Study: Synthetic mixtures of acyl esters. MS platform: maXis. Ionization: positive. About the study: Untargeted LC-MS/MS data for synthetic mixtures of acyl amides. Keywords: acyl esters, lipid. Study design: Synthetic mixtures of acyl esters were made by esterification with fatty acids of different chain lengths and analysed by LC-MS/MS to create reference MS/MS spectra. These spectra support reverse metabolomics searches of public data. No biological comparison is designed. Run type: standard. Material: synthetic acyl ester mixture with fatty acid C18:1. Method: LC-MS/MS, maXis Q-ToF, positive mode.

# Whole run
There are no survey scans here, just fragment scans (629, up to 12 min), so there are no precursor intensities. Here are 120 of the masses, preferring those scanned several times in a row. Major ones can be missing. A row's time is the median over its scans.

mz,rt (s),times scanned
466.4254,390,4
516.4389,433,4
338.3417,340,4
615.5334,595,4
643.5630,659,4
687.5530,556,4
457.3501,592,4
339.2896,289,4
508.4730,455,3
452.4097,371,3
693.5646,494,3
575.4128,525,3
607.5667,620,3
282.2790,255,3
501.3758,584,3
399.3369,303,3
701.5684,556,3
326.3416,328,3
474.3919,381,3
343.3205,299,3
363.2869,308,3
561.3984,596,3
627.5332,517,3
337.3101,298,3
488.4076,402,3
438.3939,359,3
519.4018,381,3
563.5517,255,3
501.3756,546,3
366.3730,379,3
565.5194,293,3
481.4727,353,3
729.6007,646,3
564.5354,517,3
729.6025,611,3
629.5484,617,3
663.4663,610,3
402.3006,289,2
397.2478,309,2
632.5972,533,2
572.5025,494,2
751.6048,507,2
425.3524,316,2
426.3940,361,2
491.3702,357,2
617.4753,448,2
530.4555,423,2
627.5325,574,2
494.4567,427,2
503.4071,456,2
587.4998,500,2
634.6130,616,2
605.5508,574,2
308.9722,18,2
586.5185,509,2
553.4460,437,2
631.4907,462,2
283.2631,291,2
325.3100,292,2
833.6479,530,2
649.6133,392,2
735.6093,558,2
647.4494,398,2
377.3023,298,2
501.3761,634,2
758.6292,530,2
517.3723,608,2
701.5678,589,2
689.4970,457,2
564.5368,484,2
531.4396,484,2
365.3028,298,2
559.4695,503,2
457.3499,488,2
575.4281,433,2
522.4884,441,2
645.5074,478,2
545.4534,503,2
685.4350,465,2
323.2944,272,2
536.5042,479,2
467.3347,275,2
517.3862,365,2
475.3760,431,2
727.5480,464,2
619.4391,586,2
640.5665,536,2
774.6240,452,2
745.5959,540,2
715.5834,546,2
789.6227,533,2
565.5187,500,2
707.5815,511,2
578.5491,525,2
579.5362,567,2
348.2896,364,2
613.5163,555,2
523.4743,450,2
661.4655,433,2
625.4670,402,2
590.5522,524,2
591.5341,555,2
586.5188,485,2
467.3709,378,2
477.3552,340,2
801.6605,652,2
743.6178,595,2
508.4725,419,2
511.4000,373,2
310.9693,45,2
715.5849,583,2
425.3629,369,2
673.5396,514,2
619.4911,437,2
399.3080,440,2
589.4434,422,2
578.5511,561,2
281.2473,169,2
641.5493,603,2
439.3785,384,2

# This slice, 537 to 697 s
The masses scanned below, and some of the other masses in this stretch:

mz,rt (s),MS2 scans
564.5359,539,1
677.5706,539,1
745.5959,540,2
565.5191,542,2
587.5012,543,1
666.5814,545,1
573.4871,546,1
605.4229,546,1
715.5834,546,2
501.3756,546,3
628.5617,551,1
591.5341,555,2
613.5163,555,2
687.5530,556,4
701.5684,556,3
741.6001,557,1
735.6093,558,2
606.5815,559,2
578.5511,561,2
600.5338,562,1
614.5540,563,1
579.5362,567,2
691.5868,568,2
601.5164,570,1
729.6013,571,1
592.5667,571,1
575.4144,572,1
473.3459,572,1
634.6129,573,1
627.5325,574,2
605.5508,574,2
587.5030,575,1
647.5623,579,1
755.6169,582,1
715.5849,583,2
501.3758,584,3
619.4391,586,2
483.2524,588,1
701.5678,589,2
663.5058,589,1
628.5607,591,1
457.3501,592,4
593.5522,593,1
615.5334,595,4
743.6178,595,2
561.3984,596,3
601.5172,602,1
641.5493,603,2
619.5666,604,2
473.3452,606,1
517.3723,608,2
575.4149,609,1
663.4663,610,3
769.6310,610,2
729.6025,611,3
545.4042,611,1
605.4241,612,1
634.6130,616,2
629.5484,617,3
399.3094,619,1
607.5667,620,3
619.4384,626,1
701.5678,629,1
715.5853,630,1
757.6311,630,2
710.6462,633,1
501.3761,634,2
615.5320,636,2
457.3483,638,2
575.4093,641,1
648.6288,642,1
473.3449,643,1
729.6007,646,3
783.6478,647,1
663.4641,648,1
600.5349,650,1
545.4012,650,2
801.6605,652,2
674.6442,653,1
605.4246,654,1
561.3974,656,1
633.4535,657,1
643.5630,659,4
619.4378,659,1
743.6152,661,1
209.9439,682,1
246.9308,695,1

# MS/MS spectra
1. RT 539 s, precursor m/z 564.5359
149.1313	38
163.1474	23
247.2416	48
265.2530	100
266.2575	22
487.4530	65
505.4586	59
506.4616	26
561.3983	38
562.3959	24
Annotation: Ion formula probably C36H70NO3+. (p = 0.86).
Annotated peaks:
505.4586 C33H61O3+ (loss of C3H9N)
265.2530 C18H33O+
247.2416 C18H31+
163.1474 C12H19+
149.1313 C11H17+

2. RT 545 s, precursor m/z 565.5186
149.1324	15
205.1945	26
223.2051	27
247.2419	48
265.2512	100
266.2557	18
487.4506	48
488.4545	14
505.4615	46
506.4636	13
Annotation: The ion is C36H69O4+. (p = 1.00). Class: Fatty Acyls.
Annotated peaks:
505.4615 C33H61O3+ (loss of C3H8O)
487.4506 C33H59O2+
265.2512 C18H33O+
247.2419 C18H31+
223.2051 C15H27O+
205.1945 C15H25+
149.1324 C11H17+

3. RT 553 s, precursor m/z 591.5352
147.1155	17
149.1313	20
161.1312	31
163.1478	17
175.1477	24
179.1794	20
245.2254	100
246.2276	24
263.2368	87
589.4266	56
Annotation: The ion is C38H71O4+. (p = 0.94). Class: Fatty Acyls.
Annotated peaks:
263.2368 C18H31O+
245.2254 C18H29+
179.1794 C13H23+
175.1477 C13H19+
163.1478 C12H19+
161.1312 C12H17+
149.1313 C11H17+
147.1155 C11H15+

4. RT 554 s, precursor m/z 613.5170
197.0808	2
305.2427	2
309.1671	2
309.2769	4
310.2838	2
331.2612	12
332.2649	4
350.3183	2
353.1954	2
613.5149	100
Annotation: Ion C38H70NaO4+, likely [M+Na]+ of C38H70O4; structure open. (p = 0.97).
Annotated peaks:
613.5149 precursor
197.0808 C10H13O4+
Ranked candidates for C38H70O4 [M+Na]+:
0.50 Polyoxyethylene dioleate, CCCCCCCCC=CCCCCCCCC(=O)OCCOC(=O)CCCCCCCC=CCCCCCCCC
0.06 Coixenolide, CCCCCCC=CCCCCCCCCCC(=O)OC(C)C(C)OC(=O)CCCCCCCC=CCCCCCC
0.44 something else

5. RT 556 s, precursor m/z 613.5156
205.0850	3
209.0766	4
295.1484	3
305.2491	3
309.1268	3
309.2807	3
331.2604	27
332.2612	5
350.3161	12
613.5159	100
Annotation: Ion formula probably C38H70NaO4+. (p = 0.57).
Annotated peaks:
613.5159 precursor
331.2604 C20H36NaO2+
Ranked candidates for C38H70O4 [M+Na]+:
0.38 Polyoxyethylene dioleate, CCCCCCCCC=CCCCCCCCC(=O)OCCOC(=O)CCCCCCCC=CCCCCCCCC
0.06 Coixenolide, CCCCCCC=CCCCCCCCCCC(=O)OC(C)C(C)OC(=O)CCCCCCCC=CCCCCCC
0.56 something else

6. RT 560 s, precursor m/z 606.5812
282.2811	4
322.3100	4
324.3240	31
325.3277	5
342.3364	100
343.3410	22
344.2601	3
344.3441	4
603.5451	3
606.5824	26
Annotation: Formula candidates: C39H76NO3+, score 0.62. If right, neutral C39H75NO3, [M+H]+. If C39H76NO3+: fragment formulas: 342.3364 C21H44NO2+, 324.3240 C21H42NO+, 322.3100 C21H40NO+. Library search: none.

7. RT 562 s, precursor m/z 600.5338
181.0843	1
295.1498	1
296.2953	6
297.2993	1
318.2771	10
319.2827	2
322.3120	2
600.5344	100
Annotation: Ion formula probably C37H71NNaO3+. This ion alone may not settle the call. (p = 0.72).
Annotated peaks:
600.5344 precursor
296.2953 C19H38NO+

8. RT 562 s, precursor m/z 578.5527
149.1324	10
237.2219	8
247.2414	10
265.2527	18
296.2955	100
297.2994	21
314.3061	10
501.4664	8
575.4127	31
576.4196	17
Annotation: Ion formula probably C37H72NO3+.

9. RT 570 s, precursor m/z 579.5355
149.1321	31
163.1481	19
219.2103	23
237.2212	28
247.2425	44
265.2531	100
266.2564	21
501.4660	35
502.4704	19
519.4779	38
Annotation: The ion is C37H71O4+. (p = 1.00). Class: Fatty Acyls.
Annotated peaks:
519.4779 C34H63O3+ (loss of C3H8O)
501.4660 C34H61O2+
265.2531 C18H33O+
247.2425 C18H31+
237.2212 C16H29O+
219.2103 C16H27+
163.1481 C12H19+
149.1321 C11H17+

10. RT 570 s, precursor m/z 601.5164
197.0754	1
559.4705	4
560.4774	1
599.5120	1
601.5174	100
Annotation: Ion C37H70NaO4+, likely [M+Na]+ of C37H70O4; structure open. (p = 0.93). Class: Fatty Acyls. This ion alone may not settle the call.
Annotated peaks:
559.4705 C34H64NaO4+ (loss of C3H6)

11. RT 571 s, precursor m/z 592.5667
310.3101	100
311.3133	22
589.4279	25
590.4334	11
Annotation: Ion formula probably C38H74NO3+. (p = 0.89).
Annotated peaks:
310.3101 C20H40NO+
Ranked candidates for C38H73NO3 [M+H]+:
0.17 2-(octadecanoylamino)ethyl (Z)-octadec-9-enoate, CCCCCCCCC=CCCCCCCCC(=O)OCCNC(=O)CCCCCCCCCCCCCCCCC
0.83 something else

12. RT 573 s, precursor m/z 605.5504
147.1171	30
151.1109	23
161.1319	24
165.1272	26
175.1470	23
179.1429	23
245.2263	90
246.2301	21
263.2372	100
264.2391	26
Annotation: The ion is C39H73O4+. (p = 0.95). Class: Fatty Acyls.
Annotated peaks:
263.2372 C18H31O+
245.2263 C18H29+
179.1429 C12H19O+
175.1470 C13H19+
165.1272 C11H17O+
161.1319 C12H17+
151.1109 C10H15O+
147.1171 C11H15+

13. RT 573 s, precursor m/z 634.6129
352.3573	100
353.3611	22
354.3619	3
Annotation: Ion formula probably C41H80NO3+. (p = 0.55).
Annotated peaks:
352.3573 C23H46NO+

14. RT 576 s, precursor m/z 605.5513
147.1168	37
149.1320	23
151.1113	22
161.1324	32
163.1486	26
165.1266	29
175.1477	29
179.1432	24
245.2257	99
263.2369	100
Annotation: The ion is C39H73O4+. (p = 0.95). Class: Fatty Acyls.
Annotated peaks:
263.2369 C18H31O+
245.2257 C18H29+
179.1432 C12H19O+
175.1477 C13H19+
165.1266 C11H17O+
163.1486 C12H19+
161.1324 C12H17+
151.1113 C10H15O+
149.1320 C11H17+
147.1168 C11H15+

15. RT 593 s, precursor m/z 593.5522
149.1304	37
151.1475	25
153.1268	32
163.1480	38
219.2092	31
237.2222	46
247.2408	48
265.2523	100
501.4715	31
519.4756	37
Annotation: The ion is C38H73O4+. (p = 0.99). Class: Fatty Acyls.
Annotated peaks:
519.4756 C34H63O3+ (loss of C4H10O)
265.2523 C18H33O+
247.2408 C18H31+
163.1480 C12H19+
153.1268 C10H17O+
151.1475 C11H19+

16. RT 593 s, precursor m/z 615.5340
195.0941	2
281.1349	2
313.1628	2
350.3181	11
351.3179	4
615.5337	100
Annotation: Ion formula probably C38H72NaO4+. This scan alone may not settle the call. (p = 0.74)

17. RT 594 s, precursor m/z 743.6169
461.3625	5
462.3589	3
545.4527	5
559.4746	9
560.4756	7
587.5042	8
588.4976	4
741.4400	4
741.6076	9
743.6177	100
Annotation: Ion formula probably C45H84NaO6+. This scan alone may not settle the call.

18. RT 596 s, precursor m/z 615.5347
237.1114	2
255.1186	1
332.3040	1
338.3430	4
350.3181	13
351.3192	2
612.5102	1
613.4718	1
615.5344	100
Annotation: Formula candidates: C40H71O4+, score 0.35. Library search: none.

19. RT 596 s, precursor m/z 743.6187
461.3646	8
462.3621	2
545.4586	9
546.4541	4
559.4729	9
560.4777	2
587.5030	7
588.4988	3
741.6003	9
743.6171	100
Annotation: Ion formula probably C45H84NaO6+. This scan alone may not settle the call.

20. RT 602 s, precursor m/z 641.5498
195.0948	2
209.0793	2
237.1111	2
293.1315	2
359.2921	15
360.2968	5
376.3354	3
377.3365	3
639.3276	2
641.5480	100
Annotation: The ion is C40H74NaO4+. This ion alone may not settle the call.

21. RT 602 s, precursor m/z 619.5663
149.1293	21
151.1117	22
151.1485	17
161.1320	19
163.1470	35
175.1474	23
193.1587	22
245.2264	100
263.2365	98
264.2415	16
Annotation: The ion is C40H75O4+. (p = 1.00). Class: Fatty Acyls.
Annotated peaks:
263.2365 C18H31O+
245.2264 C18H29+
193.1587 C13H21O+
175.1474 C13H19+
163.1470 C12H19+
161.1320 C12H17+
151.1485 C11H19+
151.1117 C10H15O+

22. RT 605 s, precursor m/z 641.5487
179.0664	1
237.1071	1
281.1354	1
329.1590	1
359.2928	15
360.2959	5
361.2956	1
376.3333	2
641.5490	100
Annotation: [M+Na]+ of C40H74O4; a weak lead is Ricinoleic acid-C22:1, CCCCCCCCC=CCCCCCCCCCCCC(=O)OC(CC=CCCCCCCCC(=O)O)CCCCCC or something close to it. (p = 0.59). Class: Fatty Acyls. This ion alone may not settle the call.
Annotated peaks:
641.5490 precursor
376.3333 C25H44O2+•

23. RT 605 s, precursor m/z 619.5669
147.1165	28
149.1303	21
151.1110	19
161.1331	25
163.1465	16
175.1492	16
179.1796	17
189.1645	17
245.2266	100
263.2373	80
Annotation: Comes out with scan 22, and together they fit one molecule, C40H74O4, as [M+Na]+ there and [M+H]+ here. That would make the ion C40H75O4+.
Annotated peaks:
263.2373 C18H31O+
245.2266 C18H29+
161.1331 C12H17+
151.1110 C10H15O+
147.1165 C11H15+

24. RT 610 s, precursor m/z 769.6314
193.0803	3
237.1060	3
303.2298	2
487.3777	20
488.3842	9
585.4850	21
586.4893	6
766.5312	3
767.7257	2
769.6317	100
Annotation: Ion C47H86NaO6+, likely [M+Na]+ of C47H86O6; structure open. (p = 0.78). Class: Glycerolipids.
Annotated peaks:
769.6317 precursor
487.3777 C31H51O4+
303.2298 C18H32NaO2+

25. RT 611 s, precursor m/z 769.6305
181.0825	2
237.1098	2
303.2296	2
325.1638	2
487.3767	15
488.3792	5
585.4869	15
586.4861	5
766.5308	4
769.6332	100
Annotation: Ion C47H86NaO6+, likely [M+Na]+ of C47H86O6; structure open. (p = 0.77).
Annotated peaks:
769.6332 precursor
585.4869 C38H65O4+
325.1638 C17H25O6+
303.2296 C18H32NaO2+
237.1098 C11H18NaO4+
181.0825 C8H14NaO3+

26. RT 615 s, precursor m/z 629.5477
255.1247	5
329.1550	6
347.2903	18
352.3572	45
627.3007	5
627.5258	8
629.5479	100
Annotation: Formula candidates: C36H73N2O6+, score 0.10. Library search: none.

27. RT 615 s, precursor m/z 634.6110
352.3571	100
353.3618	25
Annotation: Ion formula probably C41H80NO3+. (p = 0.55).
Annotated peaks:
352.3571 C23H46NO+

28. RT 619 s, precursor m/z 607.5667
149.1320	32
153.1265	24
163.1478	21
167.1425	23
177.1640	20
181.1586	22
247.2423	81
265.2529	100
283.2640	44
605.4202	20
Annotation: Ion formula probably C39H75O4+. (p = 0.68).
Annotated peaks:
265.2529 C18H33O+
247.2423 C18H31+
181.1586 C12H21O+
177.1640 C13H21+
167.1425 C11H19O+
163.1478 C12H19+
153.1265 C10H17O+
149.1320 C11H17+

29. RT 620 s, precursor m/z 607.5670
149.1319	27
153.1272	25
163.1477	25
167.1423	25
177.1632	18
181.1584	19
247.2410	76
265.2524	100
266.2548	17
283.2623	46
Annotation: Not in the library, but it fragments like a known compound (CCCCCCCCCCCCCCCCCCCC(OC(=O)CCCCCCCCCCCC)C(=O)O) offset by +68.0626 = +C5H8. Ion C39H75O4+, neutral C39H74O4.
Annotated peaks:
283.2623 C18H35O2+
265.2524 C18H33O+
247.2410 C18H31+
181.1584 C12H21O+
177.1632 C13H21+
167.1423 C11H19O+
163.1477 C12H19+
153.1272 C10H17O+
149.1319 C11H17+

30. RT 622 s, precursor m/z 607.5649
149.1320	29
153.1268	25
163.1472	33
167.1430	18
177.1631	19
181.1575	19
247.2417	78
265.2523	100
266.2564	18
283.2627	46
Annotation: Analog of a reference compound (CCCCCCCCCCCCCCCCCCCC(OC(=O)CCCCCCCCCCCC)C(=O)O); mass difference +68.0626, +C5H8. Formula C39H74O4, [M+H]+.
Annotated peaks:
283.2627 C18H35O2+
265.2523 C18H33O+
247.2417 C18H31+
181.1575 C12H21O+
177.1631 C13H21+
167.1430 C11H19O+
163.1472 C12H19+
153.1268 C10H17O+
149.1320 C11H17+

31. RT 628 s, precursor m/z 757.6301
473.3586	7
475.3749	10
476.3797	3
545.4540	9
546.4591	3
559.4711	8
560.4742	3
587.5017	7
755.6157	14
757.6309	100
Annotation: Ion formula probably C46H86NaO6+. This scan alone may not settle the call. (p = 0.61).
Annotated peaks:
757.6309 precursor
559.4711 C36H63O4+
475.3749 C28H52NaO4+
473.3586 C28H50NaO4+

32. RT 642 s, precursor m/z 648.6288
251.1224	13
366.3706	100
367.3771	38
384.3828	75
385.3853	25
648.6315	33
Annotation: Ion formula probably C42H82NO3+.

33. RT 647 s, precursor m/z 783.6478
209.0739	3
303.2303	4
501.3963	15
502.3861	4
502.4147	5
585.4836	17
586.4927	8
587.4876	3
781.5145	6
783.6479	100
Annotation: Ion C48H88NaO6+, likely [M+Na]+ of C48H88O6; structure open.

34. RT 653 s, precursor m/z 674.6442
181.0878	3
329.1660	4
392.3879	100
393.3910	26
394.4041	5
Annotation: Ion formula probably C44H84NO3+. (p = 0.68).
Annotated peaks:
394.4041 C26H52NO+
392.3879 C26H50NO+

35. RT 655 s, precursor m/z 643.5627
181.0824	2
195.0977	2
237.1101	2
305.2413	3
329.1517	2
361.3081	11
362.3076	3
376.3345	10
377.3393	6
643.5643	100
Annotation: Ion C40H76NaO4+, likely [M+Na]+ of C40H76O4; structure open. (p = 0.83). Class: Fatty Acyls.
Annotated peaks:
643.5643 precursor
237.1101 C11H18NaO4+
181.0824 C8H14NaO3+
Ranked candidates for C40H76O4 [M+Na]+:
0.05 12-[(Z)-docos-13-enoyl]oxyoctadecanoic acid, CCCCCCCCC=CCCCCCCCCCCCC(=O)OC(CCCCCC)CCCCCCCCCCC(=O)O
0.03 9-[(Z)-docos-13-enoyl]oxyoctadecanoic acid, CCCCCCCCC=CCCCCCCCCCCCC(=O)OC(CCCCCCCCC)CCCCCCCC(=O)O
0.03 dioctadecyl (E)-but-2-enedioate, CCCCCCCCCCCCCCCCCCOC(=O)C=CC(=O)OCCCCCCCCCCCCCCCCCC
0.89 something else

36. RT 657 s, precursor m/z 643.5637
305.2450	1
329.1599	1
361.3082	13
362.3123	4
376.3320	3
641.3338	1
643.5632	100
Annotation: Ion C40H76NaO4+, likely [M+Na]+ of C40H76O4; structure open. (p = 0.84). Class: Fatty Acyls.
Annotated peaks:
643.5632 precursor
376.3320 C25H44O2+•
305.2450 C18H34NaO2+
Ranked candidates for C40H76O4 [M+Na]+:
0.05 12-[(Z)-docos-13-enoyl]oxyoctadecanoic acid, CCCCCCCCC=CCCCCCCCCCCCC(=O)OC(CCCCCC)CCCCCCCCCCC(=O)O
0.03 9-[(Z)-docos-13-enoyl]oxyoctadecanoic acid, CCCCCCCCC=CCCCCCCCCCCCC(=O)OC(CCCCCCCCC)CCCCCCCC(=O)O
0.03 dioctadecyl (E)-but-2-enedioate, CCCCCCCCCCCCCCCCCCOC(=O)C=CC(=O)OCCCCCCCCCCCCCCCCCC
0.89 something else

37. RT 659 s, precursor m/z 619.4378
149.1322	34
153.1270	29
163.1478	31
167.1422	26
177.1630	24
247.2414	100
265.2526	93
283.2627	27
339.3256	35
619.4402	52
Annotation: By mass alone: 163.1478 C12H19+, 153.1270 C10H17O+, 149.1322 C11H17+. No formula scored well. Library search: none.

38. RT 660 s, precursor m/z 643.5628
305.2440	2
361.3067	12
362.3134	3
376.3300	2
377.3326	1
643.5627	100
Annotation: Ion C40H76NaO4+, likely [M+Na]+ of C40H76O4; structure open. (p = 0.90). Class: Fatty Acyls.
Annotated peaks:
643.5627 precursor
361.3067 C22H42NaO2+
305.2440 C18H34NaO2+
Ranked candidates for C40H76O4 [M+Na]+:
0.07 12-[(Z)-docos-13-enoyl]oxyoctadecanoic acid, CCCCCCCCC=CCCCCCCCCCCCC(=O)OC(CCCCCC)CCCCCCCCCCC(=O)O
0.05 16-[(Z)-octadec-9-enoyl]oxydocosanoic acid, CCCCCCCCC=CCCCCCCCC(=O)OC(CCCCCC)CCCCCCCCCCCCCCC(=O)O
0.04 9-[(Z)-docos-13-enoyl]oxyoctadecanoic acid, CCCCCCCCC=CCCCCCCCCCCCC(=O)OC(CCCCCCCCC)CCCCCCCC(=O)O
0.03 10-[(Z)-docos-13-enoyl]oxyoctadecanoic acid, CCCCCCCCC=CCCCCCCCCCCCC(=O)OC(CCCCCCCC)CCCCCCCCC(=O)O
0.03 11-[(Z)-docos-13-enoyl]oxyoctadecanoic acid, CCCCCCCCC=CCCCCCCCCCCCC(=O)OC(CCCCCCC)CCCCCCCCCC(=O)O
0.78 something else

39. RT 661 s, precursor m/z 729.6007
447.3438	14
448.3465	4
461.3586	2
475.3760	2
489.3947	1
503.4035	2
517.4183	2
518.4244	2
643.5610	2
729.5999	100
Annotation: Ion formula probably C46H81O6+. This scan alone may not settle the call.

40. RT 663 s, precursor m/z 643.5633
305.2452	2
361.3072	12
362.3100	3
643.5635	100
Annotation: Ion C40H76NaO4+, likely [M+Na]+ of C40H76O4; structure open. (p = 0.92). Class: Fatty Acyls.
Annotated peaks:
643.5635 precursor
361.3072 C22H42NaO2+
305.2452 C18H34NaO2+
Ranked candidates for C40H76O4 [M+Na]+:
0.07 12-[(Z)-docos-13-enoyl]oxyoctadecanoic acid, CCCCCCCCC=CCCCCCCCCCCCC(=O)OC(CCCCCC)CCCCCCCCCCC(=O)O
0.05 16-[(Z)-octadec-9-enoyl]oxydocosanoic acid, CCCCCCCCC=CCCCCCCCC(=O)OC(CCCCCC)CCCCCCCCCCCCCCC(=O)O
0.04 9-[(Z)-docos-13-enoyl]oxyoctadecanoic acid, CCCCCCCCC=CCCCCCCCCCCCC(=O)OC(CCCCCCCCC)CCCCCCCC(=O)O
0.03 10-[(Z)-docos-13-enoyl]oxyoctadecanoic acid, CCCCCCCCC=CCCCCCCCCCCCC(=O)OC(CCCCCCCC)CCCCCCCCC(=O)O
0.03 11-[(Z)-docos-13-enoyl]oxyoctadecanoic acid, CCCCCCCCC=CCCCCCCCCCCCC(=O)OC(CCCCCCC)CCCCCCCCCC(=O)O
0.78 something else

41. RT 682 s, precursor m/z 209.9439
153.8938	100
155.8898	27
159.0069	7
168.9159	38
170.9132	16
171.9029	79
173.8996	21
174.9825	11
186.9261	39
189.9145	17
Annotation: Reads as inorganic or metal-containing ion. (p = 0.80)

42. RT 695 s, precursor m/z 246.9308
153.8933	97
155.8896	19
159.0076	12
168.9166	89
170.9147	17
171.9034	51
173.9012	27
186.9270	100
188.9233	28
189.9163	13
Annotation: Reads as inorganic or metal-containing ion. (p = 0.80)

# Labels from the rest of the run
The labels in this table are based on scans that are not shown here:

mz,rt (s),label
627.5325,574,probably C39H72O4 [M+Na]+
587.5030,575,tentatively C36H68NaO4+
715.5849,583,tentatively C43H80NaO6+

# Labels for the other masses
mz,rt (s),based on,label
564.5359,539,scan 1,tentatively C36H70NO3+
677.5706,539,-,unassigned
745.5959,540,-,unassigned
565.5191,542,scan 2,C36H69O4+
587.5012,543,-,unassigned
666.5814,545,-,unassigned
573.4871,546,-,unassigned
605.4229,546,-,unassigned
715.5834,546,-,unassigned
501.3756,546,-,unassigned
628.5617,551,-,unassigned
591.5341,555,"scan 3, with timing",probably [M+H]+ of the molecule that gives 613.5163 (C38H70O4)
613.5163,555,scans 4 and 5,probably C38H70O4 [M+Na]+
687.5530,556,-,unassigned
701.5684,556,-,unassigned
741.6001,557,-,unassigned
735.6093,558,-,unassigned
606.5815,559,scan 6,unassigned
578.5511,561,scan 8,tentatively C37H72NO3+
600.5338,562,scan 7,tentatively C37H71NNaO3+
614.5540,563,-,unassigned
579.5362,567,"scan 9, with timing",probably [M+H]+ of the molecule that gives 601.5164 (C37H70O4)
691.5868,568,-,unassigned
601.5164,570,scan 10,probably C37H70O4 [M+Na]+
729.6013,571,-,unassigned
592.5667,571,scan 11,tentatively C38H74NO3+
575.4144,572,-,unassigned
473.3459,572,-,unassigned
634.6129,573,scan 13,tentatively C41H80NO3+
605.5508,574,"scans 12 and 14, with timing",probably [M+H]+ of the molecule that gives 627.5325 (C39H72O4)
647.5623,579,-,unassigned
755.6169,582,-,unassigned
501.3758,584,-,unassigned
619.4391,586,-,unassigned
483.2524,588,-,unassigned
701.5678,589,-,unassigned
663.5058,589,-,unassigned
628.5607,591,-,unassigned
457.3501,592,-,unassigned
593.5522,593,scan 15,C38H73O4+
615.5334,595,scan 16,tentatively C38H72NaO4+
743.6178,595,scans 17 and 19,tentatively C45H84NaO6+
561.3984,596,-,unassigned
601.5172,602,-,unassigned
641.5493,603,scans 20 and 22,"tentatively Ricinoleic acid-C22:1 or an isomer, C40H74O4 [M+Na]+"
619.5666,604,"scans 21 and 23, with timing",probably [M+H]+ of the molecule that gives 641.5493 (tentatively Ricinoleic acid-C22:1 or an isomer)
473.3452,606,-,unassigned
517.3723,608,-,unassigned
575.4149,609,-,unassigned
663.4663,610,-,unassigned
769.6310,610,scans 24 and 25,probably C47H86O6 [M+Na]+
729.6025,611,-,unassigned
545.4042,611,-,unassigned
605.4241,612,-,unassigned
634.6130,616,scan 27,tentatively C41H80NO3+
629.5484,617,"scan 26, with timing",probably [M+Na]+ of the molecule that gives 607.5667 (C39H74O4)
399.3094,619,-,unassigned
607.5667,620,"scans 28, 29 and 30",probably C39H74O4 [M+H]+
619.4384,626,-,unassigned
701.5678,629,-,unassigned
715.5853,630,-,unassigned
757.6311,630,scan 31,tentatively C46H86NaO6+
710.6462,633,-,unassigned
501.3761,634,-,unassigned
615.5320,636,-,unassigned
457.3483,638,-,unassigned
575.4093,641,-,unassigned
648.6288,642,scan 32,tentatively C42H82NO3+
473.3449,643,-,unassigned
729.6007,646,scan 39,tentatively C46H81O6+
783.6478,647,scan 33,probably C48H88O6 [M+Na]+
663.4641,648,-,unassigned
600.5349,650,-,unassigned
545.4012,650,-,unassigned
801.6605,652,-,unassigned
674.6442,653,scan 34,tentatively C44H84NO3+
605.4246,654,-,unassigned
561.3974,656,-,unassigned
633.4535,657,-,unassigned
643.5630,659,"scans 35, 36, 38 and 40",probably C40H76O4 [M+Na]+
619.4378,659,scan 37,unassigned
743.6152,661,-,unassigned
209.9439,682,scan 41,probably an inorganic or metal-containing ion
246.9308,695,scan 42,probably an inorganic or metal-containing ion

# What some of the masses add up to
- At 555 s, 2 masses probably come from one molecule, C38H70O4: 613.5163 [M+Na]+ and 591.5341 [M+H]+.
- At 570 s, 2 masses probably come from one molecule, C37H70O4: 601.5164 [M+Na]+ and 579.5362 [M+H]+.
- At 574 s, 2 masses probably come from one molecule, C39H72O4: 627.5325 [M+Na]+ and 605.5508 [M+H]+.
- At 603 s, 2 masses probably come from one molecule, tentatively Ricinoleic acid-C22:1 or an isomer (C40H74O4): 641.5493 [M+Na]+ and 619.5666 [M+H]+.
- At 620 s, 2 masses probably come from one molecule, C39H74O4: 607.5667 [M+H]+ and 629.5484 [M+Na]+.